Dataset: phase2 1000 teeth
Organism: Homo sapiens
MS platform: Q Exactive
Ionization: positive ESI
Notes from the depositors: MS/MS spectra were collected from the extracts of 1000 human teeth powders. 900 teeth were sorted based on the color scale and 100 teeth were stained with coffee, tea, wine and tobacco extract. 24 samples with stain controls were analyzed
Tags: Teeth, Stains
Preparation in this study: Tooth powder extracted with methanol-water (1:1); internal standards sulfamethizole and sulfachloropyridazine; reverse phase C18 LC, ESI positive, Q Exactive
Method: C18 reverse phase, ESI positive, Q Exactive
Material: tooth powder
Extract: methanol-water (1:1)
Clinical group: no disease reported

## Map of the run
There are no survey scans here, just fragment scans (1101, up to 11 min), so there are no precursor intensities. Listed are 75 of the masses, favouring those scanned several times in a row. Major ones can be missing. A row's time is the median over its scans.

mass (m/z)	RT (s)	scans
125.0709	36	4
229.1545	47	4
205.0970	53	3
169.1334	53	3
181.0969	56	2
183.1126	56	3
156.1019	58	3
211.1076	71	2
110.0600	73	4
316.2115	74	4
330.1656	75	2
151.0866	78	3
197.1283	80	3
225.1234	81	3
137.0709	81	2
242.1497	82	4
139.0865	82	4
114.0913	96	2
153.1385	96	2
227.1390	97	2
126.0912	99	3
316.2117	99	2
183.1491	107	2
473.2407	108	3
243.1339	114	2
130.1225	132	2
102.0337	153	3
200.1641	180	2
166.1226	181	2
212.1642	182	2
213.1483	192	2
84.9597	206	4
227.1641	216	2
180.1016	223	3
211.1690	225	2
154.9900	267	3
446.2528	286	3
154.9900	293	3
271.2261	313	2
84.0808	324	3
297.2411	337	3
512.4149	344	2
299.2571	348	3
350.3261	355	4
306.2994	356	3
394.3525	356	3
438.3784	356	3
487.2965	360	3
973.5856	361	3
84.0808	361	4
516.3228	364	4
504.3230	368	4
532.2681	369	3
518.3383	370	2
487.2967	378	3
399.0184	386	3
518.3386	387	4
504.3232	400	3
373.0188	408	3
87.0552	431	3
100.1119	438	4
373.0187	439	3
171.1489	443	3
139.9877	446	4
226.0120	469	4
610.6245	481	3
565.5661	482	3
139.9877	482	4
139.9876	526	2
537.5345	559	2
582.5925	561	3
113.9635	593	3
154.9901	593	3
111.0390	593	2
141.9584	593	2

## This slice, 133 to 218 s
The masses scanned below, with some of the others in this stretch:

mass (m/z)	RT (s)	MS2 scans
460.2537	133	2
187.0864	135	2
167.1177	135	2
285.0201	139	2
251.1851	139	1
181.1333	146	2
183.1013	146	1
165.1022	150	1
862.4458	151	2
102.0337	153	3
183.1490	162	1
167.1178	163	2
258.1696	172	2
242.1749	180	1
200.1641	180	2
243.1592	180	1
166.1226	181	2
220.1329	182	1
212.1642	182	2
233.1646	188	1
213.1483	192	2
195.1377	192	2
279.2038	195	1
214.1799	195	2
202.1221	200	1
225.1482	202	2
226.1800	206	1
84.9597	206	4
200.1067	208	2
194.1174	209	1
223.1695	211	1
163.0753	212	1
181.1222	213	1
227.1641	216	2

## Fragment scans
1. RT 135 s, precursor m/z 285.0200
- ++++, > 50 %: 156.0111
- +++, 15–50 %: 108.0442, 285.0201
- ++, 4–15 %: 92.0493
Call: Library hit: Sulfachloropyridazine; C10H9ClN4O2S; [M+H]+; Nc1ccc(S(=O)(=O)Nc2ccc(Cl)nn2)cc1.
Peaks: 92.0493 = C6H6N+ from *c1ccc(N)cc1; 108.0442 = C6H6NO+ (C4H4ClN3OS lost); 156.0111 = C6H6NO2S+ from *S(=O)(=O)c1ccc(N)cc1; 285.0201 = C10H10ClN4O2S+ (precursor)

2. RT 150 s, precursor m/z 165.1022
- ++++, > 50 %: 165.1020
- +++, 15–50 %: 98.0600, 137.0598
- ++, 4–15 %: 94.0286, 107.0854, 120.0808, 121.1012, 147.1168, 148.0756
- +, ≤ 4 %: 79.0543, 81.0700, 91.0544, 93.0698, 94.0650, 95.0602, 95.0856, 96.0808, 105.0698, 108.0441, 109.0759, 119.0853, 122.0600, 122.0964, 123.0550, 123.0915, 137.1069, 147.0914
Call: The ion is C9H13N2O+.
Peaks: 79.0543 = C6H7+ (C3H6N2O lost); 81.0700 = C6H9+ (C3H4N2O lost); 91.0544 = C7H7+ (C2H6N2O lost); 93.0698 = C7H9+ (C2H4N2O lost); 94.0286 = C5H4NO+ (C4H9N lost); 94.0650 = C6H8N+ (C3H5NO lost); 95.0602 = C5H7N2+ (C4H6O lost); 95.0856 = C7H11+ (C2H2N2O lost); 96.0808 = C6H10N+ (C3H3NO lost); 98.0600 = C5H8NO+ (C4H5N lost); 105.0698 = C8H9+ (CH4N2O lost); 107.0854 = C8H11+ (CH2N2O lost); 108.0441 = C6H6NO+ (C3H7N lost); 109.0759 = C6H9N2+ (C3H4O lost); 120.0808 = C8H10N+ (CH3NO lost); 122.0600 = C7H8NO+ (C2H5N lost); 122.0964 = C8H12N+ (HNCO lost); 123.0550 = C6H7N2O+ (C3H6 lost); 123.0915 = C7H11N2+ (C2H2O lost); 137.1069 = C8H13N2+ (CO lost); 147.0914 = C9H11N2+ (H2O lost); 148.0756 = C9H10NO+ (NH3 lost); 165.1020 = C9H13N2O+ (precursor)

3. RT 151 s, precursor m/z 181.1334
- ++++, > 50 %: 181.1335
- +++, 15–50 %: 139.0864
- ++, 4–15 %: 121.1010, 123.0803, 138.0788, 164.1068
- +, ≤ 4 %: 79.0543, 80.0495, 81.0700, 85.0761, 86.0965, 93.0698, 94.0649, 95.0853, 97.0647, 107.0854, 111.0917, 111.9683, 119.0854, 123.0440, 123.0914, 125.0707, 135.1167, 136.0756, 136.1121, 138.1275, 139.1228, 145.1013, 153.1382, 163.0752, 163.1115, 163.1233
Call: Likely formula C10H16N2O ([M+H]+, ion C10H17N2O+).
Peaks: 79.0543 = C6H7+ (C4H10N2O lost); 80.0495 = C5H6N+ (C5H11NO lost); 81.0700 = C6H9+ (C4H8N2O lost); 85.0761 = C4H9N2+ (C6H8O lost); 86.0965 = C5H12N+ (C5H5NO lost); 93.0698 = C7H9+ (C3H8N2O lost); 94.0649 = C6H8N+ (C4H9NO lost); 95.0853 = C7H11+ (C3H6N2O lost); 97.0647 = C6H9O+ (C4H8N2 lost); 107.0854 = C8H11+ (C2H6N2O lost); 111.0917 = C6H11N2+ (C4H6O lost); 119.0854 = C9H11+ (CH6N2O lost); 121.1010 = C9H13+ (CH4N2O lost); 123.0803 = C8H11O+ (C2H6N2 lost); 123.0914 = C7H11N2+ (C3H6O lost); 125.0707 = C6H9N2O+ (C4H8 lost); 136.0756 = C8H10NO+ (C2H7N lost); 136.1121 = C9H14N+ (CH3NO lost); 138.0788 = C7H10N2O+•; 138.1275 = C9H16N+ (HNCO lost); 139.0864 = C7H11N2O+ (C3H6 lost); 139.1228 = C8H15N2+ (C2H2O lost); 153.1382 = C9H17N2+ (CO lost); 163.1233 = C10H15N2+ (H2O lost); 164.1068 = C10H14NO+ (NH3 lost); 181.1335 = C10H17N2O+ (precursor)

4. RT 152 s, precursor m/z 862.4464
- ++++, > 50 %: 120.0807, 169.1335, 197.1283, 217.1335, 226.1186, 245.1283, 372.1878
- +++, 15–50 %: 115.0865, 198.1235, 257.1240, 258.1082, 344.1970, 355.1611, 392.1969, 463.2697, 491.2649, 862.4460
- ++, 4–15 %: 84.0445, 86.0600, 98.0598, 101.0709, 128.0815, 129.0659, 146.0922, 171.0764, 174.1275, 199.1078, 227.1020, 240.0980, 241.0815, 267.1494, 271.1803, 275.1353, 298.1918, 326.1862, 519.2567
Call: Likely formula C43H59N9O10 ([M+H]+, ion C43H60N9O10+).
Peaks: 84.0445 = C4H6NO+; 86.0600 = C4H8NO+; 98.0598 = C5H8NO+; 101.0709 = C4H9N2O+; 115.0865 = C5H11N2O+; 120.0807 = C8H10N+; 128.0815 = C5H10N3O+; 129.0659 = C5H9N2O2+; 146.0922 = C5H12N3O2+; 169.1335 = C9H17N2O+; 171.0764 = C7H11N2O3+; 174.1275 = C12H16N+; 197.1283 = C10H17N2O2+; 198.1235 = C9H16N3O2+; 199.1078 = C9H15N2O3+; 217.1335 = C13H17N2O+; 226.1186 = C10H16N3O3+; 227.1020 = C10H15N2O4+; 241.0815 = C10H13N2O5+; 245.1283 = C14H17N2O2+; 258.1082 = C10H16N3O5+; 267.1494 = C17H19N2O+; 271.1803 = C17H23N2O+; 298.1918 = C18H24N3O+; 326.1862 = C19H24N3O2+; 344.1970 = C19H26N3O3+; 862.4460 = C43H60N9O10+ (precursor)
Possible structures for C43H59N9O10 [M+H]+ (probability): CC(C)C(N)C(=O)N1CCCC1C(=O)NC(Cc1ccccc1)C(=O)NC(Cc1ccccc1)C(=O)N1CCCC1C(=O)NC(CCC(N)=O)C(=O)NC(CCC(N)=O)C(=O)O (in silico): 21%; other: 79%

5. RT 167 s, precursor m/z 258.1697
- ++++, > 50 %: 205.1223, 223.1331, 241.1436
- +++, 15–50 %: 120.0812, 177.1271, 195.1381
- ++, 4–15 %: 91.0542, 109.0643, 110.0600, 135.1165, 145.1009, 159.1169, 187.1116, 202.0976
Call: Likely formula C13H20O4 ([M+NH4]+, ion C13H24NO4+).
Peaks: 91.0542 = C7H7+; 109.0643 = C7H9O+ (C6H15NO3 lost); 135.1165 = C10H15+ (C3H9NO4 lost); 145.1009 = C11H13+; 159.1169 = C12H15+; 177.1271 = C12H17O+; 187.1116 = C13H15O+; 195.1381 = C12H19O2+ (CH5NO2 lost); 205.1223 = C13H17O2+ (2 H2O + NH3 lost); 223.1331 = C13H19O3+ (H2O + NH3 lost); 241.1436 = C13H21O4+ (NH3 lost)

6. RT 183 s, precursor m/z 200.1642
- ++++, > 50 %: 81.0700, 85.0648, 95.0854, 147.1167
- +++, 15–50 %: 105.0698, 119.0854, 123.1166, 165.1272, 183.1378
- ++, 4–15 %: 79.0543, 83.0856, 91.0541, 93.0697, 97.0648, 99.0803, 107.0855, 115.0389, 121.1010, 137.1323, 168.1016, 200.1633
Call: The ion is C11H22NO2+.
Peaks: 79.0543 = C6H7+; 81.0700 = C6H9+ (C5H13NO2 lost); 83.0856 = C6H11+ (C5H11NO2 lost); 85.0648 = C5H9O+ (C6H13NO lost); 91.0541 = C7H7+; 93.0697 = C7H9+; 95.0854 = C7H11+ (C4H11NO2 lost); 97.0648 = C6H9O+ (C5H13NO lost); 99.0803 = C6H11O+ (C5H11NO lost); 105.0698 = C8H9+; 107.0855 = C8H11+; 119.0854 = C9H11+; 121.1010 = C9H13+; 123.1166 = C9H15+ (C2H7NO2 lost); 137.1323 = C10H17+ (CH5NO2 lost); 147.1167 = C11H15+ (2 H2O + NH3 lost); 165.1272 = C11H17O+ (H2O + NH3 lost); 183.1378 = C11H19O2+ (NH3 lost); 200.1633 = C11H22NO2+ (precursor)

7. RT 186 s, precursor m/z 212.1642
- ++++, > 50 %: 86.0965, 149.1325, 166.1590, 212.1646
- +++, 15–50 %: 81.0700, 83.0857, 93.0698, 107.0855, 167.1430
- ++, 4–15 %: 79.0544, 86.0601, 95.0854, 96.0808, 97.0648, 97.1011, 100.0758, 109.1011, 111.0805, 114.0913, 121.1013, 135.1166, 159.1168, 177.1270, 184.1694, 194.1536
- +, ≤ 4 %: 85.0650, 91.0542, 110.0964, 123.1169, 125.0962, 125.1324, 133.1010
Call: The ion is C12H22NO2+.
Peaks: 79.0544 = C6H7+ (C6H15NO2 lost); 81.0700 = C6H9+ (C6H13NO2 lost); 83.0857 = C6H11+ (C6H11NO2 lost); 85.0650 = C5H9O+ (C7H13NO lost); 86.0601 = C4H8NO+ (C8H14O lost); 86.0965 = C5H12N+ (C7H10O2 lost); 91.0542 = C7H7+; 93.0698 = C7H9+ (C5H13NO2 lost); 95.0854 = C7H11+ (C5H11NO2 lost); 96.0808 = C6H10N+ (C6H12O2 lost); 97.0648 = C6H9O+ (C6H13NO lost); 97.1011 = C7H13+ (C5H9NO2 lost); 100.0758 = C5H10NO+ (C7H12O lost); 107.0855 = C8H11+ (C4H11NO2 lost); 109.1011 = C8H13+ (C4H9NO2 lost); 110.0964 = C7H12N+ (C5H10O2 lost); 111.0805 = C7H11O+ (C5H11NO lost); 114.0913 = C6H12NO+ (C6H10O lost); 121.1013 = C9H13+ (C3H9NO2 lost); 123.1169 = C9H15+ (C3H7NO2 lost); 125.0962 = C8H13O+ (C4H9NO lost); 125.1324 = C9H17+ (C3H5NO2 lost); 133.1010 = C10H13+; 135.1166 = C10H15+ (C2H7NO2 lost); 149.1325 = C11H17+ (CH5NO2 lost); 159.1168 = C12H15+ (2 H2O + NH3 lost); 166.1590 = C11H20N+ (CH2O2 lost); 167.1430 = C11H19O+ (CH3NO lost); 177.1270 = C12H17O+ (H2O + NH3 lost); 184.1694 = C11H22NO+ (CO lost); 194.1536 = C12H20NO+ (H2O lost); 212.1646 = C12H22NO2+ (precursor)

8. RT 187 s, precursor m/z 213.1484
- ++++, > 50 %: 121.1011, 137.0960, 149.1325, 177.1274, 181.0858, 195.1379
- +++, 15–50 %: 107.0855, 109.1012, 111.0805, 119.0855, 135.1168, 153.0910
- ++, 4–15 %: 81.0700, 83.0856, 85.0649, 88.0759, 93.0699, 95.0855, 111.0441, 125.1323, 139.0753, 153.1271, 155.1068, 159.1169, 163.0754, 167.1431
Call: Likely formula C12H20O3 ([M+H]+, ion C12H21O3+).
Peaks: 81.0700 = C6H9+ (C6H12O3 lost); 83.0856 = C6H11+ (C6H10O3 lost); 85.0649 = C5H9O+ (C7H12O2 lost); 93.0699 = C7H9+ (C5H12O3 lost); 95.0855 = C7H11+ (C5H10O3 lost); 107.0855 = C8H11+ (C4H10O3 lost); 109.1012 = C8H13+ (C4H8O3 lost); 111.0441 = C6H7O2+ (C6H14O lost); 111.0805 = C7H11O+ (C5H10O2 lost); 119.0855 = C9H11+; 121.1011 = C9H13+ (C3H8O3 lost); 125.1323 = C9H17+ (C3H4O3 lost); 135.1168 = C10H15+ (C2H6O3 lost); 137.0960 = C9H13O+ (C3H8O2 lost); 139.0753 = C8H11O2+ (C4H10O lost); 149.1325 = C11H17+ (CH2O2 + H2O lost); 153.0910 = C9H13O2+ (C3H8O lost); 153.1271 = C10H17O+ (C2H4O2 lost); 155.1068 = C9H15O2+ (C3H6O lost); 159.1169 = C12H15+ (3 H2O lost); 167.1431 = C11H19O+ (CH2O2 lost); 177.1274 = C12H17O+ (2 H2O lost); 195.1379 = C12H19O2+ (H2O lost)

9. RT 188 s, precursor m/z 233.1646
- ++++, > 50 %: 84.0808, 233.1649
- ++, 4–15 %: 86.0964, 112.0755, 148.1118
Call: The ion is C14H21N2O+.
Peaks: 84.0808 = C5H10N+ (C9H11NO lost); 86.0964 = C5H12N+ (C9H9NO lost); 112.0755 = C6H10NO+ (C8H11N lost); 148.1118 = C10H14N+ (C4H7NO lost); 233.1649 = C14H21N2O+ (precursor)

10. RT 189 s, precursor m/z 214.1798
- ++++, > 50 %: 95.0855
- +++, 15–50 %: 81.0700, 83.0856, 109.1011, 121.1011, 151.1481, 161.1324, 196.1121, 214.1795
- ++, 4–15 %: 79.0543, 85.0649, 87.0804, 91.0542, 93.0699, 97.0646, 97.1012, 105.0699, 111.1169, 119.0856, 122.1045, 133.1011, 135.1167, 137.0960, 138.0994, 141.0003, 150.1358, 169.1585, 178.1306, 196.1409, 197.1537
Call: The ion is C12H24NO2+.
Peaks: 79.0543 = C6H7+; 81.0700 = C6H9+ (C6H15NO2 lost); 83.0856 = C6H11+ (C6H13NO2 lost); 85.0649 = C5H9O+ (C7H15NO lost); 87.0804 = C5H11O+ (C7H13NO lost); 91.0542 = C7H7+; 93.0699 = C7H9+; 95.0855 = C7H11+ (C5H13NO2 lost); 97.0646 = C6H9O+ (C6H15NO lost); 97.1012 = C7H13+ (C5H11NO2 lost); 105.0699 = C8H9+; 109.1011 = C8H13+ (C4H11NO2 lost); 111.1169 = C8H15+ (C4H9NO2 lost); 119.0856 = C9H11+; 121.1011 = C9H13+; 133.1011 = C10H13+; 135.1167 = C10H15+; 137.0960 = C9H13O+; 151.1481 = C11H19+ (CH5NO2 lost); 161.1324 = C12H17+ (2 H2O + NH3 lost); 169.1585 = C11H21O+ (CH3NO lost); 197.1537 = C12H21O2+ (NH3 lost); 214.1795 = C12H24NO2+ (precursor)

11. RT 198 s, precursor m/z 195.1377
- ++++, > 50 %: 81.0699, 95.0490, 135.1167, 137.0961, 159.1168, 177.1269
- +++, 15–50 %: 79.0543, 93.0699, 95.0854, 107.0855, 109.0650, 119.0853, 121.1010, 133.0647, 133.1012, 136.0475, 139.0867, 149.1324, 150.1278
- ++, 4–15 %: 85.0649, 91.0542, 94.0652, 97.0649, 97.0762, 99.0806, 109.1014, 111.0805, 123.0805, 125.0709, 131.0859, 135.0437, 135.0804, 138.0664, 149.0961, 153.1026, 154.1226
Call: Appears at about the same time as scan 8, and the two masses fit one molecule, C12H20O3, as [M+H]+ there and [M+H-H2O]+ here. The ion is then C12H19O2+.
Peaks: 79.0543 = C6H7+ (C6H12O2 lost); 81.0699 = C6H9+ (C6H10O2 lost); 85.0649 = C5H9O+ (C7H10O lost); 91.0542 = C7H7+ (C5H12O2 lost); 93.0699 = C7H9+ (C5H10O2 lost); 95.0490 = C6H7O+ (C6H12O lost); 95.0854 = C7H11+ (C5H8O2 lost); 97.0649 = C6H9O+ (C6H10O lost); 99.0806 = C6H11O+ (C6H8O lost); 107.0855 = C8H11+ (C4H8O2 lost); 109.0650 = C7H9O+ (C5H10O lost); 109.1014 = C8H13+ (C4H6O2 lost); 111.0805 = C7H11O+ (C5H8O lost); 119.0853 = C9H11+ (C3H8O2 lost); 121.1010 = C9H13+ (C3H6O2 lost); 123.0805 = C8H11O+ (C4H8O lost); 131.0859 = C10H11+; 133.0647 = C9H9O+; 133.1012 = C10H13+ (C2H6O2 lost); 135.0804 = C9H11O+ (C3H8O lost); 135.1167 = C10H15+ (C2H4O2 lost); 137.0961 = C9H13O+ (C3H6O lost); 149.0961 = C10H13O+ (C2H6O lost); 149.1324 = C11H17+ (CH2O2 lost); 159.1168 = C12H15+ (2 H2O lost); 177.1269 = C12H17O+ (H2O lost)

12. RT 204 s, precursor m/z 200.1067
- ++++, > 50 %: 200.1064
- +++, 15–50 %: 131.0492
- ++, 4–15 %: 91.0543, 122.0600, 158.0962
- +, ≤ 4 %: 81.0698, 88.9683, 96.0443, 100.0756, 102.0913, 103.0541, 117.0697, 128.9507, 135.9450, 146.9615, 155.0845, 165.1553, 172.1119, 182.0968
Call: The ion is C13H14NO+.
Peaks: 81.0698 = C6H9+ (C7H5NO lost); 91.0543 = C7H7+ (C6H7NO lost); 96.0443 = C5H6NO+ (C8H8 lost); 100.0756 = C5H10NO+ (C8H4 lost); 103.0541 = C8H7+ (C5H7NO lost); 117.0697 = C9H9+ (C4H5NO lost); 122.0600 = C7H8NO+ (C6H6 lost); 131.0492 = C9H7O+ (C4H7N lost); 155.0845 = C12H11+ (CH3NO lost); 158.0962 = C11H12N+ (C2H2O lost); 172.1119 = C12H14N+ (CO lost); 182.0968 = C13H12N+ (H2O lost); 200.1064 = C13H14NO+ (precursor)

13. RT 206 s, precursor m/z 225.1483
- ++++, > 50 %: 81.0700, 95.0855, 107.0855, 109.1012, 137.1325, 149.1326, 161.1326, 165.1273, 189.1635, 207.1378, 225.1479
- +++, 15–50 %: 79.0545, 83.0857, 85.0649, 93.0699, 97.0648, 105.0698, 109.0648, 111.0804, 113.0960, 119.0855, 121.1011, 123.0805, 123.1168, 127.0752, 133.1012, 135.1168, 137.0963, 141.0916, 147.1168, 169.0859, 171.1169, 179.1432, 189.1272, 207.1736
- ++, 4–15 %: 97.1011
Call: Level 3: related to FA 12:3, with +CH2O (+30.0106 Da). So [M+H]+ of C13H20O3. The link is tentative.
Peaks: 79.0545 = C6H7+ (C7H14O3 lost); 81.0700 = C6H9+ (C7H12O3 lost); 83.0857 = C6H11+ (C7H10O3 lost); 85.0649 = C5H9O+ (C8H12O2 lost); 93.0699 = C7H9+ (C6H12O3 lost); 95.0855 = C7H11+ (C6H10O3 lost); 97.0648 = C6H9O+ (C7H12O2 lost); 105.0698 = C8H9+ (C5H12O3 lost); 107.0855 = C8H11+ (C5H10O3 lost); 109.0648 = C7H9O+ (C6H12O2 lost); 109.1012 = C8H13+ (C5H8O3 lost); 111.0804 = C7H11O+ (C6H10O2 lost); 113.0960 = C7H13O+ (C6H8O2 lost); 121.1011 = C9H13+ (C4H8O3 lost); 123.0805 = C8H11O+ (C5H10O2 lost); 133.1012 = C10H13+ (C3H8O3 lost); 135.1168 = C10H15+ (C3H6O3 lost); 137.0963 = C9H13O+ (C4H8O2 lost); 137.1325 = C10H17+ (C3H4O3 lost); 149.1326 = C11H17+ (C2H4O3 lost); 165.1273 = C11H17O+ (C2H4O2 lost); 179.1432 = C12H19O+ (CH2O2 lost); 189.1272 = C13H17O+ (2 H2O lost); 207.1378 = C13H19O2+ (H2O lost); 225.1479 = C13H21O3+ (precursor)

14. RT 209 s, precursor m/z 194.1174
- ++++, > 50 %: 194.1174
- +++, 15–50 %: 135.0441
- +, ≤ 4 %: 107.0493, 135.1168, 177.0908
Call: The ion is C11H16NO2+.
Peaks: 107.0493 = C7H7O+ (C4H9NO lost); 135.0441 = C8H7O2+ (C3H9N lost); 135.1168 = C10H15+ (CHNO2 lost); 177.0908 = C11H13O2+ (NH3 lost); 194.1174 = C11H16NO2+ (precursor)

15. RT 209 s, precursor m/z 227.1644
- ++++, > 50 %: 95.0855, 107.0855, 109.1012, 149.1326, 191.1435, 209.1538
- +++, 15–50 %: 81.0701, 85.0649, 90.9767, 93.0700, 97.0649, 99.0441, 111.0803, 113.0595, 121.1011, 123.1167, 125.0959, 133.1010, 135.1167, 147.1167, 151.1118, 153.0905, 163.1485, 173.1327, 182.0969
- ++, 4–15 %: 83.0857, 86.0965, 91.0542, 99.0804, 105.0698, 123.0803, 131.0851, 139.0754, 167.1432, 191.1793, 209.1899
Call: Precursor ion composition C13H23O3+; no structure assigned.
Peaks: 81.0701 = C6H9+ (C7H14O3 lost); 83.0857 = C6H11+ (C7H12O3 lost); 85.0649 = C5H9O+ (C8H14O2 lost); 91.0542 = C7H7+; 93.0700 = C7H9+ (C6H14O3 lost); 95.0855 = C7H11+ (C6H12O3 lost); 97.0649 = C6H9O+ (C7H14O2 lost); 99.0441 = C5H7O2+ (C8H16O lost); 99.0804 = C6H11O+ (C7H12O2 lost); 105.0698 = C8H9+; 107.0855 = C8H11+ (C5H12O3 lost); 109.1012 = C8H13+ (C5H10O3 lost); 111.0803 = C7H11O+ (C6H12O2 lost); 113.0595 = C6H9O2+ (C7H14O lost); 121.1011 = C9H13+ (C4H10O3 lost); 123.0803 = C8H11O+ (C5H12O2 lost); 123.1167 = C9H15+ (C4H8O3 lost); 125.0959 = C8H13O+ (C5H10O2 lost); 131.0851 = C10H11+; 133.1010 = C10H13+; 135.1167 = C10H15+ (C3H8O3 lost); 139.0754 = C8H11O2+ (C5H12O lost); 147.1167 = C11H15+; 149.1326 = C11H17+ (C2H6O3 lost); 151.1118 = C10H15O+ (C3H8O2 lost); 153.0905 = C9H13O2+ (C4H10O lost); 163.1485 = C12H19+ (CH2O2 + H2O lost); 167.1432 = C11H19O+ (C2H4O2 lost); 173.1327 = C13H17+ (3 H2O lost); 191.1435 = C13H19O+ (2 H2O lost); 209.1538 = C13H21O2+ (H2O lost)

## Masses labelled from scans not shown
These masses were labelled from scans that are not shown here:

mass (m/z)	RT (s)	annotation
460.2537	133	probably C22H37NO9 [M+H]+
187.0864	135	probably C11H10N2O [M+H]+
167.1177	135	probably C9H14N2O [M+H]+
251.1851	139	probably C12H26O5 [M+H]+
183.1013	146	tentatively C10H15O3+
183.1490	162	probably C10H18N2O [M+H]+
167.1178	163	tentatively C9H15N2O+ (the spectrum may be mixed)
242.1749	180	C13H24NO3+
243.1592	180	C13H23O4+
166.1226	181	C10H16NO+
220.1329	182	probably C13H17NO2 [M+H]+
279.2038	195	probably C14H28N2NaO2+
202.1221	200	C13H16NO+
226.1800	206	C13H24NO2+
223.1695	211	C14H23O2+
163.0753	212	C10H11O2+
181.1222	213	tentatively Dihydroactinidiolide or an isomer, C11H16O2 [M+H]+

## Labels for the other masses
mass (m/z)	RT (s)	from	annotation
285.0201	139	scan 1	putatively Sulfachloropyridazine, C10H9ClN4O2S [M+H]+, often an added standard
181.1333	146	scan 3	probably C10H16N2O [M+H]+
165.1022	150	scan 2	C9H13N2O+
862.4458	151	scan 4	probably C43H59N9O10 [M+H]+
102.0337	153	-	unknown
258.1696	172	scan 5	probably C13H20O4 [M+NH4]+
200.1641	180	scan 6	C11H22NO2+
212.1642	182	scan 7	C12H22NO2+
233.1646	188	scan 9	C14H21N2O+
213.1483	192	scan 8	probably C12H20O3 [M+H]+
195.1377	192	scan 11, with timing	probably [M+H-H2O]+ of the molecule that gives 213.1483 (C12H20O3)
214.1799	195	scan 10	C12H24NO2+
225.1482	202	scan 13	probably C13H20O3 [M+H]+
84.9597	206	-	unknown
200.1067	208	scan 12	C13H14NO+
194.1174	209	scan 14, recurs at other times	C11H16NO2+ (perhaps background, or a peak's tail)
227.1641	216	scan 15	C13H23O3+

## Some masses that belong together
- At 192 s, 2 masses probably come from one molecule, C12H20O3: 213.1483 [M+H]+ and 195.1377 [M+H-H2O]+.